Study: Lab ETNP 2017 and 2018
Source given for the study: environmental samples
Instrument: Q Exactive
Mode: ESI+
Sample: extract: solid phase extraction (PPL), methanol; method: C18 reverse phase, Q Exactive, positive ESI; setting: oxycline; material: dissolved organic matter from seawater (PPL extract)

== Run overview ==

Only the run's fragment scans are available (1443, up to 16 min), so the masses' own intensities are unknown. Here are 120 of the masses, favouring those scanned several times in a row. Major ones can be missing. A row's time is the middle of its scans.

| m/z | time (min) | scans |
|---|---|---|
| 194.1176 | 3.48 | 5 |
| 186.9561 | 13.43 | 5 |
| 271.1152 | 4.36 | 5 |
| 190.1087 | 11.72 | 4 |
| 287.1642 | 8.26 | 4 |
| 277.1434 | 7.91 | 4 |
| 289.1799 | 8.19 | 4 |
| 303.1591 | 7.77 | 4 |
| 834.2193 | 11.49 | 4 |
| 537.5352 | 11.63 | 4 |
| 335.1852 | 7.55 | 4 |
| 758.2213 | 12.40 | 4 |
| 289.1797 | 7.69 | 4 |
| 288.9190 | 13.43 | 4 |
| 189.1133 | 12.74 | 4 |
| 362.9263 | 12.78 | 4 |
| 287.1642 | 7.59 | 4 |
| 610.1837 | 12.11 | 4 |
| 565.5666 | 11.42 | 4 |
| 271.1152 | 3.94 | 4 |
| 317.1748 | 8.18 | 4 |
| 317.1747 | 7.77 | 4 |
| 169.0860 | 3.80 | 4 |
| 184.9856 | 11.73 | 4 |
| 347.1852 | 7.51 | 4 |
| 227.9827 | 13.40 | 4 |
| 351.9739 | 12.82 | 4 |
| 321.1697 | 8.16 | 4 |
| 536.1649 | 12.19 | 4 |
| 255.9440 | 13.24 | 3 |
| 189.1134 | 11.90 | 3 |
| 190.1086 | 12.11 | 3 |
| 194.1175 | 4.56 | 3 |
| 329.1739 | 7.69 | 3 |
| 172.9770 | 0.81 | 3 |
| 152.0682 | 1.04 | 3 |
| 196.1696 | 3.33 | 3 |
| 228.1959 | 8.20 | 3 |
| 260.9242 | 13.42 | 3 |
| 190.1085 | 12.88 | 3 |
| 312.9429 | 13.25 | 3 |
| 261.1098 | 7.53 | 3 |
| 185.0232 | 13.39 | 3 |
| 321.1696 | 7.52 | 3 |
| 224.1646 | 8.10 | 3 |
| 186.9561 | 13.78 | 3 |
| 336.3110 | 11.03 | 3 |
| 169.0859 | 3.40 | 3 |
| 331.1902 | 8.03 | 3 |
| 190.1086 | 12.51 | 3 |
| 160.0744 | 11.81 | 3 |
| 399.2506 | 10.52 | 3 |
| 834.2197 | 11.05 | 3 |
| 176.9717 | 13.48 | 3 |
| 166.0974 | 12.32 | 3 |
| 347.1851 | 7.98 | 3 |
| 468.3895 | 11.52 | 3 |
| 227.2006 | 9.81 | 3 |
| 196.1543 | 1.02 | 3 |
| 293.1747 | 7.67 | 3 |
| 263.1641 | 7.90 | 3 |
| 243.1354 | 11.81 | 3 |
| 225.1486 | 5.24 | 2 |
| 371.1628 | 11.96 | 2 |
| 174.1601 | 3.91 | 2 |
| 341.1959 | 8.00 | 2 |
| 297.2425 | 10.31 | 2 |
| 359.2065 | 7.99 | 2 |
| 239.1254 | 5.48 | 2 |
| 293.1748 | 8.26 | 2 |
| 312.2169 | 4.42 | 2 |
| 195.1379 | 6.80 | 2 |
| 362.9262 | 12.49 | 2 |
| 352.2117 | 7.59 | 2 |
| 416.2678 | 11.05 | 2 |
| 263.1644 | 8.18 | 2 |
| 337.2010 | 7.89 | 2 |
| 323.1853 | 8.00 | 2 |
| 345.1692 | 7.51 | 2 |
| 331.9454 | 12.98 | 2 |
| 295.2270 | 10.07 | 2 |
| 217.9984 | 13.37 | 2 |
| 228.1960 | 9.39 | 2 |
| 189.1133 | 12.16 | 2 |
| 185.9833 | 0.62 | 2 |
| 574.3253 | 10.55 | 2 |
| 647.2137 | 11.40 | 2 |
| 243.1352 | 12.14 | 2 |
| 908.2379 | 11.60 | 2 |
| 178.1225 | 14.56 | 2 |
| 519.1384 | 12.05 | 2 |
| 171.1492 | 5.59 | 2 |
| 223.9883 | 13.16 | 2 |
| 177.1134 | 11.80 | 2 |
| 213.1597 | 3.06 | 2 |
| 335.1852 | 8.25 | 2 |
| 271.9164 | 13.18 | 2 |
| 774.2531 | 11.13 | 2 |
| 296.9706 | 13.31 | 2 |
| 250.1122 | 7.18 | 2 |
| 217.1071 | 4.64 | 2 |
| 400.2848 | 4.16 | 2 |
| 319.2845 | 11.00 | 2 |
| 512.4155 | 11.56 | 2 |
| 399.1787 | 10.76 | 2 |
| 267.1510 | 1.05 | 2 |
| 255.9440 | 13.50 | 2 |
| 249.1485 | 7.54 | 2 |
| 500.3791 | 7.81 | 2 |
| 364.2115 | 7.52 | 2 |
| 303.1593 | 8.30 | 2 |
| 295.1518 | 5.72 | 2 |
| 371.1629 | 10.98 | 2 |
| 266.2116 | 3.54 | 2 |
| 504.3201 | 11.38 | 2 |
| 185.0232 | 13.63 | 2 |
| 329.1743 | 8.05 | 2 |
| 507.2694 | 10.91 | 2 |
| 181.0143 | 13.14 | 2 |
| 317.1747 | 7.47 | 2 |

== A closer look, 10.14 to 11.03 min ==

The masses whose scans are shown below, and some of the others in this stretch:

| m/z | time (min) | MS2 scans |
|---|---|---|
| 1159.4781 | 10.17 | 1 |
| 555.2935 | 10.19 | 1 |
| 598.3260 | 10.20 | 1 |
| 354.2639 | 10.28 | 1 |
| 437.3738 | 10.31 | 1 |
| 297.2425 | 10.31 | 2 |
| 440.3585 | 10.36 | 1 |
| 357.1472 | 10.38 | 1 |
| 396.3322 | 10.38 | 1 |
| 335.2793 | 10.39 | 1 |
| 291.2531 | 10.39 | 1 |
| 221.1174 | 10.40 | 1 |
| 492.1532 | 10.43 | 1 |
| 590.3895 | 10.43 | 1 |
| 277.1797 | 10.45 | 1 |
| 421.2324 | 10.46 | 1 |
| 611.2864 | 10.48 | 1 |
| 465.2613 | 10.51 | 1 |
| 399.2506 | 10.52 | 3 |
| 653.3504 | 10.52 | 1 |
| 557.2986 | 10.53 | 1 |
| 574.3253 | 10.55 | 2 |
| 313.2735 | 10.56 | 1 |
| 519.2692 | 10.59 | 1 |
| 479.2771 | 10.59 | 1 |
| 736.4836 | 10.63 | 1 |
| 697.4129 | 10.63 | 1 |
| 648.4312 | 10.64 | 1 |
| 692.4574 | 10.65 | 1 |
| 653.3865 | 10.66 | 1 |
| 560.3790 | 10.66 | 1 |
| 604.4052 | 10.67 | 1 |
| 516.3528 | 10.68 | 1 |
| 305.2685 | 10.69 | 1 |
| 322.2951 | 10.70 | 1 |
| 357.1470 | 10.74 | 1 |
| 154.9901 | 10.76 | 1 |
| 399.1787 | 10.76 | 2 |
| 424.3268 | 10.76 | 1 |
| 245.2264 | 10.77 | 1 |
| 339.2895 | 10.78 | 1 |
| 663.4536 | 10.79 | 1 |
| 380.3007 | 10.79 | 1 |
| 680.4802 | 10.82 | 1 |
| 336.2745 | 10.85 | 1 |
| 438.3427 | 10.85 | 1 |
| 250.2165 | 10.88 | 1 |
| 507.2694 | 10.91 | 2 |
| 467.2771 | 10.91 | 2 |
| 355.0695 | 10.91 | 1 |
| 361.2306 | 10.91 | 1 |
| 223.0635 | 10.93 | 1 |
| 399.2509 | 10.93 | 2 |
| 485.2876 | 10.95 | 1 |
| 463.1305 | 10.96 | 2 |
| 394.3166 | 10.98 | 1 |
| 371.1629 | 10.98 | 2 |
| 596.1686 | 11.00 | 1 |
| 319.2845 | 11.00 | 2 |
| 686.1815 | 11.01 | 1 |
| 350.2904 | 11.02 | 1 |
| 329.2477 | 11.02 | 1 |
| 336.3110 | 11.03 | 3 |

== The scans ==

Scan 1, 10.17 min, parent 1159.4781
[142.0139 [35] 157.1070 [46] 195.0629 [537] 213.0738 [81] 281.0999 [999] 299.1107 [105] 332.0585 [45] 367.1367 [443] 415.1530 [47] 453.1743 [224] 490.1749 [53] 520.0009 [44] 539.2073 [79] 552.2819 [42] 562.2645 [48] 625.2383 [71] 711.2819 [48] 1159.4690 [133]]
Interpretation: Ion C52H80NaO27+, likely [M+Na]+ of C52H80O27; structure open. Estimated probability 0.80. Class: Carboxylic acids and derivatives. Another ion of the same compound would help confirm this.
Peak assignments:
- 195.0629: C8H12NaO4+
- 213.0738: C8H14NaO5+
- 281.0999: C12H18NaO6+
- 299.1107: C12H20NaO7+
- 367.1367: C16H24NaO8+
- 711.2819: C32H48NaO16+
- 1159.4690: C52H80NaO27+ precursor

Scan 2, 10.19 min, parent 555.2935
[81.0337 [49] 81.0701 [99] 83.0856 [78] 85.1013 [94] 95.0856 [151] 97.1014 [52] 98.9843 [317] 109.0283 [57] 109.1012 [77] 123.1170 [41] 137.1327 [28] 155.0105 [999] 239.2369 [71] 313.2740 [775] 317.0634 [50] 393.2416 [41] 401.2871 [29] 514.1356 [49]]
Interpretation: Likely the lipid LPI 16:0 (C25H49O12P, [M+H-H2O]+). Estimated probability 0.83.
Peak assignments:
- 81.0337: C5H5O+
- 81.0701: C6H9+
- 83.0856: C6H11+
- 85.1013: C6H13+
- 95.0856: C7H11+
- 97.1014: C7H13+
- 98.9843: H4O4P+
- 109.0283: C6H5O2+
- 109.1012: C8H13+
- 123.1170: C9H15+
- 155.0105: C3H8O5P+
- 239.2369: C16H31O+
- 313.2740: C19H37O3+
- 317.0634: C9H18O10P+
- 393.2416: C19H38O6P+

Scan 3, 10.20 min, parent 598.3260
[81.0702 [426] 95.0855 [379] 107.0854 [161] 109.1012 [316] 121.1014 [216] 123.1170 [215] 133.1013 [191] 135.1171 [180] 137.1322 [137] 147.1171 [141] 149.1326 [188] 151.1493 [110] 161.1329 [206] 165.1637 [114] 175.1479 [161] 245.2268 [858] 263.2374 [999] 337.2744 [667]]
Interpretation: A weak lead: SQMG 18:2, C27H48O11S, [M+NH4]+. Estimated probability 0.57.
Peak assignments:
- 81.0702: C6H9+
- 95.0855: C7H11+
- 107.0854: C8H11+
- 109.1012: C8H13+
- 121.1014: C9H13+
- 123.1170: C9H15+
- 133.1013: C10H13+
- 135.1171: C10H15+
- 137.1322: C10H17+
- 147.1171: C11H15+
- 149.1326: C11H17+
- 161.1329: C12H17+
- 165.1637: C12H21+
- 175.1479: C13H19+
- 245.2268: C18H29+
- 263.2374: C18H31O+
- 337.2744: C21H37O3+

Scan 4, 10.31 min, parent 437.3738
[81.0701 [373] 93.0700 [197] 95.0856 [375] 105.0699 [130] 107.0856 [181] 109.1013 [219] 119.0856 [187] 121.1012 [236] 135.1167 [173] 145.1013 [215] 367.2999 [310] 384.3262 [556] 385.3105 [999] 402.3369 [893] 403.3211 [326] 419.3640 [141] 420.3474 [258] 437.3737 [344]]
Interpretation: Tentative composition C26H49N2O3+. This scan alone may not settle the call. Estimated probability 0.89.
Peak assignments:
- 81.0701: C6H9+
- 93.0700: C7H9+
- 95.0856: C7H11+
- 105.0699: C8H9+
- 107.0856: C8H11+
- 109.1013: C8H13+
- 119.0856: C9H11+
- 121.1012: C9H13+
- 135.1167: C10H15+
- 145.1013: C11H13+
- 384.3262: C26H42NO+ loss of 2 H2O + NH3
- 402.3369: C26H44NO2+ loss of H2O + NH3
- 419.3640: C26H47N2O2+ loss of H2O
- 420.3474: C26H46NO3+ loss of NH3
- 437.3737: C26H49N2O3+ precursor

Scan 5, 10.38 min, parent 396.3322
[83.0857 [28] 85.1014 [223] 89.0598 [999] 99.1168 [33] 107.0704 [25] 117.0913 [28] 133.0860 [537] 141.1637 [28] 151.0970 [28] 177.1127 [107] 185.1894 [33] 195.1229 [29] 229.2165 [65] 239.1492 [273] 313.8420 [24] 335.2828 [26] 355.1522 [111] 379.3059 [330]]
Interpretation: Tentatively 2-[2-[2-[2-(2-decoxyethoxy)ethoxy]ethoxy]ethoxy]ethanol, CCCCCCCCCCOCCOCCOCCOCCOCCO or a related isomer (C20H42O6, [M+NH4]+). Estimated probability 0.51. Class: Organooxygen compounds.
Peak assignments:
- 85.1014: C6H13+
- 89.0598: C4H9O2+
- 133.0860: C6H13O3+
- 177.1127: C8H17O4+
- 239.1492: C10H23O6+
- 379.3059: C20H43O6+ loss of NH3

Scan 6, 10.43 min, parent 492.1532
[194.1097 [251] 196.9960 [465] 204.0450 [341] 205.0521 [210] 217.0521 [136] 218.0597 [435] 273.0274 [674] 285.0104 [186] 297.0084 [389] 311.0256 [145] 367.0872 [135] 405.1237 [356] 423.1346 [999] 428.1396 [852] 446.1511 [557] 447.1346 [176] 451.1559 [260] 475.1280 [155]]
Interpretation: Mass differences fit NH3 to 475.1280.

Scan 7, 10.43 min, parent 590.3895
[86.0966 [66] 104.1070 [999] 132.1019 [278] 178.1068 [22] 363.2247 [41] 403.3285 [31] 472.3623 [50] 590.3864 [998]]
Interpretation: Ranked ion formulas (unconfirmed): C30H56NO10+, score 0.67. If C30H56NO10+: assigned ions: 472.3623 C26H50NO6+, 132.1019 C6H14NO2+, 104.1070 C5H14NO+, 86.0966 C5H12N+.

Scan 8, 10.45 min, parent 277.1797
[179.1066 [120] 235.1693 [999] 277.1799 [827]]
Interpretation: Ion C17H25O3+, likely [M+H]+ of C17H24O3; structure open. Estimated probability 0.74.
Peak assignments:
- 179.1066: C11H15O2+ loss of C6H10O
- 235.1693: C15H23O2+ loss of C2H2O
- 277.1799: C17H25O3+ precursor
Candidates for C17H24O3 [M+H]+, with the chance of each:
- 9% (3,6-ditert-butyl-2-formylphenyl) acetate, CC(=O)Oc1c(C(C)(C)C)ccc(C(C)(C)C)c1C=O
- 4% (2,6-ditert-butyl-4-formylphenyl) acetate, CC(=O)Oc1c(C(C)(C)C)cc(C=O)cc1C(C)(C)C
- 3% CC(=O)OC=C1C=C(C(C)(C)C)C(=O)C(C(C)(C)C)=C1
- 84% something else

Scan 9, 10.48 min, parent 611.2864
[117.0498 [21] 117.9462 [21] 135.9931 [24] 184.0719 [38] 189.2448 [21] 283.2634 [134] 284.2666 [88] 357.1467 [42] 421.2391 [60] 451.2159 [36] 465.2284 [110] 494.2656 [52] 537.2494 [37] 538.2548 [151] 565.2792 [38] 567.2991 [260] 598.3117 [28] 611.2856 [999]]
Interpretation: Ion C35H39N4O6+, likely [M+H]+ of C35H38N4O6; structure open.

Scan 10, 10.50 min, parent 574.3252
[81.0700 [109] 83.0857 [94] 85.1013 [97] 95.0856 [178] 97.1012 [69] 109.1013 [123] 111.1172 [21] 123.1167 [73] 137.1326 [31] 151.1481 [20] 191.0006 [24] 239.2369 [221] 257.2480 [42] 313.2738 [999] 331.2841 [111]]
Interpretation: A weak lead: SQMG 16:0, C25H48O11S, [M+NH4]+. Estimated probability 0.59.
Peak assignments:
- 81.0700: C6H9+
- 83.0857: C6H11+
- 85.1013: C6H13+
- 95.0856: C7H11+
- 97.1012: C7H13+
- 109.1013: C8H13+
- 123.1167: C9H15+
- 239.2369: C16H31O+
- 257.2480: C16H33O2+
- 313.2738: C19H37O3+
- 331.2841: C19H39O4+

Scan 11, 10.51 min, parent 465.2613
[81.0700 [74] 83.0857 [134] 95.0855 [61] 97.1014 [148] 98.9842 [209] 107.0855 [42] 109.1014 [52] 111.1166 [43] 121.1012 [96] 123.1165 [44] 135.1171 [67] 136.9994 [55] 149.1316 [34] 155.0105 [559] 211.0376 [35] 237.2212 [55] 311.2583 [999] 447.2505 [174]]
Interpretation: Tentative composition C22H42O8P+. Estimated probability 0.81.
Peak assignments:
- 81.0700: C6H9+
- 83.0857: C6H11+
- 95.0855: C7H11+
- 97.1014: C7H13+
- 98.9842: H4O4P+
- 107.0855: C8H11+
- 109.1014: C8H13+
- 111.1166: C8H15+
- 121.1012: C9H13+
- 123.1165: C9H15+
- 135.1171: C10H15+
- 136.9994: C3H6O4P+
- 155.0105: C3H8O5P+
- 237.2212: C16H29O+
- 311.2583: C19H35O3+
- 447.2505: C22H40O7P+ loss of H2O

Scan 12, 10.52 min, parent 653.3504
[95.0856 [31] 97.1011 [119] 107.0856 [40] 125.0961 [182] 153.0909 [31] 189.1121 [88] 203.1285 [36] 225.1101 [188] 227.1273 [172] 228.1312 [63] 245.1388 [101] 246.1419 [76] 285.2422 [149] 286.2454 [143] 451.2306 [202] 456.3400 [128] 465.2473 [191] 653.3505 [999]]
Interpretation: Ion C32H54NaO12+, likely [M+Na]+ of C32H54O12; structure open. This scan alone may not settle the call. Estimated probability 0.89.
Peak assignments:
- 95.0856: C7H11+
- 97.1011: C7H13+
- 107.0856: C8H11+
- 125.0961: C8H13O+
- 153.0909: C9H13O2+
- 189.1121: C9H17O4+
- 203.1285: C10H19O4+
- 225.1101: C10H18NaO4+
- 227.1273: C12H19O4+
- 245.1388: C12H21O5+
- 285.2422: C17H33O3+
- 451.2306: C22H36NaO8+
- 653.3505: C32H54NaO12+ precursor

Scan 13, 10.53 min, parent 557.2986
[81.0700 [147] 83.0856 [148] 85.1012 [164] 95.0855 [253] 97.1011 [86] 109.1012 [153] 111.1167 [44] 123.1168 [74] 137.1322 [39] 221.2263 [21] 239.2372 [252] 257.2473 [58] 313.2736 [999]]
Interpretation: Comes out with scan 10, and together they fit one molecule, C25H48O11S, as [M+NH4]+ there and [M+H]+ here. A weak lead: SQMG 16:0, C25H48O11S, [M+H]+. Estimated probability 0.64.
Peak assignments:
- 81.0700: C6H9+
- 83.0856: C6H11+
- 85.1012: C6H13+
- 95.0855: C7H11+
- 97.1011: C7H13+
- 109.1012: C8H13+
- 111.1167: C8H15+
- 123.1168: C9H15+
- 239.2372: C16H31O+
- 257.2473: C16H33O2+
- 313.2736: C19H37O3+

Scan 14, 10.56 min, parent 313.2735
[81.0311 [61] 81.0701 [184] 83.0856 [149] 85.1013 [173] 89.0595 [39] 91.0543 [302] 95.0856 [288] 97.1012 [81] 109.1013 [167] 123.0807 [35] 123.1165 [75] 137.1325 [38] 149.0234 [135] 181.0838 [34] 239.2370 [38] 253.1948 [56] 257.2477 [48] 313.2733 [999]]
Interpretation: Likely the lipid MG 16:0 (C19H38O4, [M+H-H2O]+). Estimated probability 0.75.
Peak assignments:
- 81.0701: C6H9+
- 83.0856: C6H11+
- 85.1013: C6H13+
- 91.0543: C7H7+
- 95.0856: C7H11+
- 97.1012: C7H13+
- 109.1013: C8H13+
- 123.0807: C8H11O+
- 123.1165: C9H15+
- 137.1325: C10H17+
- 239.2370: C16H31O+ loss of C3H6O2
- 257.2477: C16H33O2+ loss of C3H4O
- 313.2733: C19H37O3+ precursor

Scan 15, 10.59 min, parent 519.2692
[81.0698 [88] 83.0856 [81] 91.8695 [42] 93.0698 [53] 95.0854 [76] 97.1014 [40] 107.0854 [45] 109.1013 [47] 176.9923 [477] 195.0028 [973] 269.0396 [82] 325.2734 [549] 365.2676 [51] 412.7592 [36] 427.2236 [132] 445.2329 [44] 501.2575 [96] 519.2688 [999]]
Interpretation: Ion C23H45NaO9P+, likely [M+Na]+ of C23H45O9P; structure open. Estimated probability 0.97. Class: Glycerophospholipids.
Peak assignments:
- 81.0698: C6H9+
- 83.0856: C6H11+
- 93.0698: C7H9+
- 95.0854: C7H11+
- 97.1014: C7H13+
- 107.0854: C8H11+
- 109.1013: C8H13+
- 176.9923: C3H7NaO5P+
- 195.0028: C3H9NaO6P+
- 325.2734: C20H37O3+
- 445.2329: C20H39NaO7P+ loss of C3H6O2
- 501.2575: C23H43NaO8P+ loss of H2O
- 519.2688: C23H45NaO9P+ precursor

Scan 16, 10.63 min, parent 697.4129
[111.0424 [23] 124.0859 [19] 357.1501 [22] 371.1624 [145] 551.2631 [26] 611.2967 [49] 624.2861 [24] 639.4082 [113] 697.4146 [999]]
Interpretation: Tentatively CCCCCCCCCc1ccc(OCCOCCOCCOCCOCCOCCOCCOCCOCCOCC(=O)O)cc1 or a related isomer (C35H62O12, [M+Na]+). Another ion of the same compound would help confirm this. Estimated probability 0.51.
Peak assignments:
- 111.0424: C4H8NaO2+
- 697.4146: C35H62NaO12+ precursor

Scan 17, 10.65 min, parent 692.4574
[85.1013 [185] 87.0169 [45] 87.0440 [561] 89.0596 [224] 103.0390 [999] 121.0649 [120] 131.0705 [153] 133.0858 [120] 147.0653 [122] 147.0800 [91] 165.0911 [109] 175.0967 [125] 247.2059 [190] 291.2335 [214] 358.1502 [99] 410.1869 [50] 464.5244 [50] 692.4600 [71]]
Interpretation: Appears at about the same time as scan 16, and together they fit one molecule, C35H62O12, as [M+Na]+ there and [M+NH4]+ here. Tentatively CCCCCCCCCc1ccc(OCCOCCOCCOCCOCCOCCOCCOCCOCCOCC(=O)O)cc1 or a related isomer (C35H62O12, [M+NH4]+). Estimated probability 0.53.
Peak assignments:
- 85.1013: C6H13+
- 87.0440: C4H7O2+
- 89.0596: C4H9O2+
- 103.0390: C4H7O3+
- 121.0649: C8H9O+
- 131.0705: C6H11O3+
- 133.0858: C6H13O3+
- 147.0653: C6H11O4+
- 147.0800: C10H11O+
- 165.0911: C10H13O2+
- 175.0967: C8H15O4+
- 247.2059: C17H27O+
- 358.1502: C16H24NO8+
- 692.4600: C35H66NO12+ precursor
Candidates for C35H62O12 [M+NH4]+, with the chance of each:
- 42% CCCCCCCCCc1ccc(OCCOCCOCCOCCOCCOCCOCCOCCOCCOCC(=O)O)cc1
- 6% CCC(C)CCC(CC)c1ccc(OCCOCCOCCOCCOCCOCCOCCOCCOCCOCC(=O)O)cc1
- 52% something else

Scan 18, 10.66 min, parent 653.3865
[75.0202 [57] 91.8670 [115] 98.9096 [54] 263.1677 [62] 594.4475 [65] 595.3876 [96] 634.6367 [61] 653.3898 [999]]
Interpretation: The ion is C33H58NaO11+. Another ion of the same compound would help confirm this.

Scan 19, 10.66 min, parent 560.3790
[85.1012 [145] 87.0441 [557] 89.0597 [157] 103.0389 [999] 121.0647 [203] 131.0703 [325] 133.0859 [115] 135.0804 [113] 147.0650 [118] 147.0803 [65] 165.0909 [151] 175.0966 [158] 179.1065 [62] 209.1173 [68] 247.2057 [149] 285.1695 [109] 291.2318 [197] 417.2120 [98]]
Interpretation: Tentatively CCCCCCCCCc1ccc(OCCOCCOCCOCCOCCOCCOCC(=O)O)cc1 or a related isomer (C29H50O9, [M+NH4]+). Estimated probability 0.52.
Peak assignments:
- 85.1012: C6H13+
- 87.0441: C4H7O2+
- 89.0597: C4H9O2+
- 103.0389: C4H7O3+
- 121.0647: C8H9O+
- 131.0703: C6H11O3+
- 133.0859: C6H13O3+
- 135.0804: C9H11O+
- 147.0650: C6H11O4+
- 147.0803: C10H11O+
- 165.0909: C10H13O2+
- 175.0966: C8H15O4+
- 179.1065: C11H15O2+
- 209.1173: C12H17O3+
- 247.2057: C17H27O+
- 285.1695: C15H25O5+
- 291.2318: C19H31O2+
- 417.2120: C20H33O9+
Candidates for C29H50O9 [M+NH4]+, with the chance of each:
- 36% CCCCCCCCCc1ccc(OCCOCCOCCOCCOCCOCCOCC(=O)O)cc1
- 8% CCC(C)CCC(CC)c1ccc(OCCOCCOCCOCCOCCOCCOCC(=O)O)cc1
- 56% something else

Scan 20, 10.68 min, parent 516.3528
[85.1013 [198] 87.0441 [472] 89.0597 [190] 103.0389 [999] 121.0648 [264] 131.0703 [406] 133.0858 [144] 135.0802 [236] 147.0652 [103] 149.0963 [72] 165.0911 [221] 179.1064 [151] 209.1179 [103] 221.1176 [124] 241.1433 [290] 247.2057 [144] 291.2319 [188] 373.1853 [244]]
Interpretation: Tentatively CCCCCCCCCc1ccc(OCCOCCOCCOCCOCCOCC(=O)O)cc1 or a related isomer (C27H46O8, [M+NH4]+). Estimated probability 0.52.
Peak assignments:
- 85.1013: C6H13+
- 87.0441: C4H7O2+
- 103.0389: C4H7O3+
- 121.0648: C8H9O+
- 131.0703: C6H11O3+
- 135.0802: C9H11O+
- 147.0652: C6H11O4+
- 149.0963: C10H13O+
- 165.0911: C10H13O2+
- 179.1064: C11H15O2+
- 209.1179: C12H17O3+
- 221.1176: C13H17O3+
- 241.1433: C13H21O4+
- 247.2057: C17H27O+
- 291.2319: C19H31O2+
- 373.1853: C18H29O8+
Candidates for C27H46O8 [M+NH4]+, with the chance of each:
- 42% CCCCCCCCCc1ccc(OCCOCCOCCOCCOCCOCC(=O)O)cc1
- 8% CCC(C)CCC(CC)c1ccc(OCCOCCOCCOCCOCCOCC(=O)O)cc1
- 50% something else

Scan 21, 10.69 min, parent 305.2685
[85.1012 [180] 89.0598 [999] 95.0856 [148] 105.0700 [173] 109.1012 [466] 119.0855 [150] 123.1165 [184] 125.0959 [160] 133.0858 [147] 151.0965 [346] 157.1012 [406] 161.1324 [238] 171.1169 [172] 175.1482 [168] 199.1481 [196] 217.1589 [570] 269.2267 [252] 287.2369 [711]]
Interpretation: Tentatively 2-[2-(2-undecoxyethoxy)ethoxy]ethanol, CCCCCCCCCCCOCCOCCOCCO or a related isomer (C17H36O4, [M+H]+). Estimated probability 0.57.
Peak assignments:
- 85.1012: C6H13+
- 95.0856: C7H11+
- 105.0700: C8H9+
- 109.1012: C8H13+
- 119.0855: C9H11+
- 123.1165: C9H15+
- 125.0959: C8H13O+
- 151.0965: C6H15O4+
- 161.1324: C12H17+

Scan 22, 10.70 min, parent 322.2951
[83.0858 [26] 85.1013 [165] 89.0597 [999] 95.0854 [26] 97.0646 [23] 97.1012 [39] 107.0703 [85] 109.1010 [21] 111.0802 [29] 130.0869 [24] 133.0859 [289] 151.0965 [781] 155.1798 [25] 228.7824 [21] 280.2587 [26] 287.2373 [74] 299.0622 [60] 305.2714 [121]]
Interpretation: Elutes with scan 21, and together they fit one molecule, C17H36O4, as [M+H]+ there and [M+NH4]+ here. Tentatively 2-[2-(2-undecoxyethoxy)ethoxy]ethanol, CCCCCCCCCCCOCCOCCOCCO or a related isomer (C17H36O4, [M+NH4]+). Estimated probability 0.69. Class: Organooxygen compounds.
Peak assignments:
- 85.1013: C6H13+
- 107.0703: C4H11O3+
- 151.0965: C6H15O4+

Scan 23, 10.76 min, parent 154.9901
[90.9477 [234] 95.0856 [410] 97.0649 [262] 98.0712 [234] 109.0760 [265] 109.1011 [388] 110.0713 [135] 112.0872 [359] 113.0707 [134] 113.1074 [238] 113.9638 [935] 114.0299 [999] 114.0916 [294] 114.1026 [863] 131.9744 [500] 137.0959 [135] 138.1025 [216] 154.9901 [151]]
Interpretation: Unassigned.

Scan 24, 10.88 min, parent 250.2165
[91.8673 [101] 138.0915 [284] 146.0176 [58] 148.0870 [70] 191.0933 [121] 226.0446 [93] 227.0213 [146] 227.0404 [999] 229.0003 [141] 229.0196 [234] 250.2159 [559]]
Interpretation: Tentative composition C16H28NO+. Another ion of the same compound would help confirm this. Much of the strong signal is not assigned to this ion.

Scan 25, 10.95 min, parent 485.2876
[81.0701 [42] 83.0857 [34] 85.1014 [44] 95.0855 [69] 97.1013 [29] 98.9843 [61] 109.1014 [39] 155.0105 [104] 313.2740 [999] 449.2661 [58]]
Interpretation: Level 3: C22H45O9P | [M+H]+ | LPG 16:0 or isomer. Class: lysophosphatidylglycerol.
Peak assignments:
- 109.1014: C8H13+
- 155.0105: C3H8O5P+
- 313.2740: C19H37O3+
- 449.2661: C22H42O7P+ loss of 2 H2O

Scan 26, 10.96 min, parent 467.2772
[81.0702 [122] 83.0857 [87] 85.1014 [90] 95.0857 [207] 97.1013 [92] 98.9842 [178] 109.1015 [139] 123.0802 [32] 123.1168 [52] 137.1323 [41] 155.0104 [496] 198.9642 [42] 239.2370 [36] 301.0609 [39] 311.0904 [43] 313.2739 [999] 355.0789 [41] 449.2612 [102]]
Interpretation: Elutes with scan 25, and the two masses fit one molecule, C22H45O9P, as [M+H]+ there and [M+H-H2O]+ here. So this ion is probably C22H44O8P+.
Peak assignments:
- 81.0702: C6H9+
- 83.0857: C6H11+
- 85.1014: C6H13+
- 95.0857: C7H11+
- 97.1013: C7H13+
- 98.9842: H4O4P+
- 109.1015: C8H13+
- 123.1168: C9H15+
- 137.1323: C10H17+
- 155.0104: C3H8O5P+
- 198.9642: C3H4O8P+
- 313.2739: C19H37O3+

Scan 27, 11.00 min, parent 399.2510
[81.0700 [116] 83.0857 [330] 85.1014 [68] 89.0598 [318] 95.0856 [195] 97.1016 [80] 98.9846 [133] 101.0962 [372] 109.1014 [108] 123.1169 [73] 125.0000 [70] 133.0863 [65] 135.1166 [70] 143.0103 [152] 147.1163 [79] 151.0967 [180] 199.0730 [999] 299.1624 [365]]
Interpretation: [M+H]+ of C18H39O7P, probably Tri(butoxyethyl)phosphate, CCCCOCCOP(=O)(OCCOCCCC)OCCOCCCC. Estimated probability 0.86. Class: Organic phosphoric acids and derivatives.
Peak assignments:
- 81.0700: C6H9+
- 83.0857: C6H11+
- 85.1014: C6H13+
- 89.0598: C4H9O2+
- 95.0856: C7H11+
- 97.1016: C7H13+
- 98.9846: H4O4P+
- 101.0962: C6H13O+ (piece *CCOCCCC)
- 109.1014: C8H13+
- 123.1169: C9H15+
- 125.0000: C2H6O4P+
- 133.0863: C6H13O3+
- 135.1166: C10H15+
- 143.0103: C2H8O5P+
- 147.1163: C11H15+
- 151.0967: C6H15O4+
- 199.0730: C6H16O5P+
- 299.1624: C12H28O6P+ (piece *OP(=O)(OCCOCCCC)OCCOCCCC)
Candidates for C18H39O7P [M+H]+, with the chance of each:
- 86% Tri(butoxyethyl)phosphate, CCCCOCCOP(=O)(OCCOCCCC)OCCOCCCC
- 14% something else

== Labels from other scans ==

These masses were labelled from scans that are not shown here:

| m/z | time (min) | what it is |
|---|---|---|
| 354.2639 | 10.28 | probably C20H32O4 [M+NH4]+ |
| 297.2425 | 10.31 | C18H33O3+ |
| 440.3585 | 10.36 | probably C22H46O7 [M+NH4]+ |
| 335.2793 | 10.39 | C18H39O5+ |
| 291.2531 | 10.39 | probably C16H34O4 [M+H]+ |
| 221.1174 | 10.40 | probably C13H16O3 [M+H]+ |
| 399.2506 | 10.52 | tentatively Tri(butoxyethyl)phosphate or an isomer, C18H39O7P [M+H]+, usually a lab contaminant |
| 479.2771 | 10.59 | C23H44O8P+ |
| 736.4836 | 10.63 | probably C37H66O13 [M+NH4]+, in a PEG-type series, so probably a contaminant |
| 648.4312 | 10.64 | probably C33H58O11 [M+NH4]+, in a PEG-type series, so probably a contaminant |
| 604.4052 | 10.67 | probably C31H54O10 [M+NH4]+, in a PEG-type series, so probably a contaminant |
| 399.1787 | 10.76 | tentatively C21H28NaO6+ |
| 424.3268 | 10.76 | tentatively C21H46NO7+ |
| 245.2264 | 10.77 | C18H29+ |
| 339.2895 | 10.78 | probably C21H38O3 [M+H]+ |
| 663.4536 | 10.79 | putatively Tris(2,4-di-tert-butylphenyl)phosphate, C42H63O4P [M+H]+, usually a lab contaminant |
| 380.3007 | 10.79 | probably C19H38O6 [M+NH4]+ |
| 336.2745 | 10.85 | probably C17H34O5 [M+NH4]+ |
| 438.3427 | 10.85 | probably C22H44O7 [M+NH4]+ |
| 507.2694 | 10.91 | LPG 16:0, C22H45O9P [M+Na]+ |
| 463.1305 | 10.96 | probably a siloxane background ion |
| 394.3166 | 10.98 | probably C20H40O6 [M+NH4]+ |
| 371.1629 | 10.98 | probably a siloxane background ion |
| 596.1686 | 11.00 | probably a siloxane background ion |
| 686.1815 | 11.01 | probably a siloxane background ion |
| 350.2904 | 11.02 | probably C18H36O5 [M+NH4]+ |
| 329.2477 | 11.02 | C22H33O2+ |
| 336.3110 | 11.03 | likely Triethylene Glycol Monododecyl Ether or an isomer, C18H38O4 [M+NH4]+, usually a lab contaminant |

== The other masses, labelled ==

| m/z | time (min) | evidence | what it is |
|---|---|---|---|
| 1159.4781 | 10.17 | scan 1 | probably C52H80O27 [M+Na]+ |
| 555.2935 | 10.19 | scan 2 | likely LPI 16:0, C25H49O12P [M+H-H2O]+ |
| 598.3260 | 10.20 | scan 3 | tentatively SQMG 18:2, C27H48O11S [M+NH4]+ |
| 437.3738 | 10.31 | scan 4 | tentatively C26H49N2O3+ |
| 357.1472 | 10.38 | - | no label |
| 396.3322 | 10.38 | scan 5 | tentatively 2-[2-[2-[2-(2-decoxyethoxy)ethoxy]ethoxy]ethoxy]ethanol or an isomer, C20H42O6 [M+NH4]+, usually a lab contaminant |
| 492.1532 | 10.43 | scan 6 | no label |
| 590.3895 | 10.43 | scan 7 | no label |
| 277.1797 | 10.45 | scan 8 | probably C17H24O3 [M+H]+ |
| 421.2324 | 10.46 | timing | probably [M+Na]+ of the molecule that gives 399.2506 (tentatively Tri(butoxyethyl)phosphate or an isomer), usually a lab contaminant |
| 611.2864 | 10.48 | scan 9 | probably C35H38N4O6 [M+H]+ |
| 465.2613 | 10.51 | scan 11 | tentatively C22H42O8P+ |
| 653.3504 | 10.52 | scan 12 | probably C32H54O12 [M+Na]+ |
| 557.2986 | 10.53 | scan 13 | tentatively SQMG 16:0, C25H48O11S [M+H]+ |
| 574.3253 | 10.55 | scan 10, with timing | probably [M+NH4]+ of the molecule that gives 557.2986 (tentatively SQMG 16:0) |
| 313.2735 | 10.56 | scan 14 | likely MG 16:0, C19H38O4 [M+H-H2O]+ |
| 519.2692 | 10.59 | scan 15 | probably C23H45O9P [M+Na]+ |
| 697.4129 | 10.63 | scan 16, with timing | probably [M+Na]+ of the molecule that gives 692.4574 (C35H62O12), usually a lab contaminant |
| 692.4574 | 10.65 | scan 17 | tentatively CCCCCCCCCc1ccc(OCCOCCOCCOCCOCCOCCOCCOCCOCCOCC(=O)O)cc1 or an isomer, C35H62O12 [M+NH4]+, usually a lab contaminant |
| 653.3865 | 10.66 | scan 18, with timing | probably [M+Na]+ of the molecule that gives 648.4312 (C33H58O11), in a PEG-type series, so probably a contaminant |
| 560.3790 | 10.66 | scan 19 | tentatively CCCCCCCCCc1ccc(OCCOCCOCCOCCOCCOCCOCC(=O)O)cc1 or an isomer, C29H50O9 [M+NH4]+, usually a lab contaminant |
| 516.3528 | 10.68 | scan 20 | tentatively CCCCCCCCCc1ccc(OCCOCCOCCOCCOCCOCC(=O)O)cc1 or an isomer, C27H46O8 [M+NH4]+, usually a lab contaminant |
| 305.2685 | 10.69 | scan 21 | tentatively 2-[2-(2-undecoxyethoxy)ethoxy]ethanol or an isomer, C17H36O4 [M+H]+, usually a lab contaminant |
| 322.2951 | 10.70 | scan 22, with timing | probably [M+NH4]+ of the molecule that gives 305.2685 (tentatively 2-[2-(2-undecoxyethoxy)ethoxy]ethanol or an isomer), usually a lab contaminant |
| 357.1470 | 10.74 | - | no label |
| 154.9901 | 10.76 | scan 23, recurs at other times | no label (perhaps background, or a peak's tail) |
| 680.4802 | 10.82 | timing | probably [M+NH4]+ of the molecule that gives 663.4536 (putatively Tris(2,4-di-tert-butylphenyl)phosphate), usually a lab contaminant |
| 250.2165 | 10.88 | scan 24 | tentatively C16H28NO+ (the spectrum may be mixed) |
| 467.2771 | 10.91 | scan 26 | tentatively C22H44O8P+ |
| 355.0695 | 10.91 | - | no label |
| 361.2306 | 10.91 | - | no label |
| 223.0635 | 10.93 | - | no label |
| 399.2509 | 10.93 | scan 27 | likely Tri(butoxyethyl)phosphate, C18H39O7P [M+H]+, usually a lab contaminant |
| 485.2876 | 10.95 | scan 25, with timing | probably [M+H]+ of the molecule that gives 507.2694 (LPG 16:0) |
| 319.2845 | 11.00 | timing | probably [M+H]+ of the molecule that gives 336.3110 (likely Triethylene Glycol Monododecyl Ether or an isomer), usually a lab contaminant |

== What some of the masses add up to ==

- At 10.52 min, 2 masses probably come from one molecule, tentatively Tri(butoxyethyl)phosphate or an isomer (C18H39O7P), usually a lab contaminant: 399.2506 [M+H]+ and 421.2324 [M+Na]+.
- At 10.53 min, 2 masses probably come from one molecule, tentatively SQMG 16:0 (C25H48O11S): 557.2986 [M+H]+ and 574.3253 [M+NH4]+.
- At 10.64 min, 2 masses probably come from one molecule, C33H58O11, in a PEG-type series, so probably a contaminant: 648.4312 [M+NH4]+ and 653.3865 [M+Na]+.
- At 10.65 min, 2 masses probably come from one molecule, tentatively CCCCCCCCCc1ccc(OCCOCCOCCOCCOCCOCCOCCOCCOCCOCC(=O)O)cc1 or an isomer (C35H62O12), usually a lab contaminant: 692.4574 [M+NH4]+ and 697.4129 [M+Na]+.
- At 10.69 min, 2 masses probably come from one molecule, tentatively 2-[2-(2-undecoxyethoxy)ethoxy]ethanol or an isomer (C17H36O4), usually a lab contaminant: 305.2685 [M+H]+ and 322.2951 [M+NH4]+.
- At 10.79 min, 2 masses probably come from one molecule, putatively Tris(2,4-di-tert-butylphenyl)phosphate (C42H63O4P), usually a lab contaminant: 663.4536 [M+H]+ and 680.4802 [M+NH4]+.
- At 10.91 min, 2 masses probably come from one molecule, LPG 16:0 (C22H45O9P): 507.2694 [M+Na]+ and 485.2876 [M+H]+.
- At 11.03 min, 2 masses probably come from one molecule, likely Triethylene Glycol Monododecyl Ether or an isomer (C18H38O4), usually a lab contaminant: 336.3110 [M+NH4]+ and 319.2845 [M+H]+.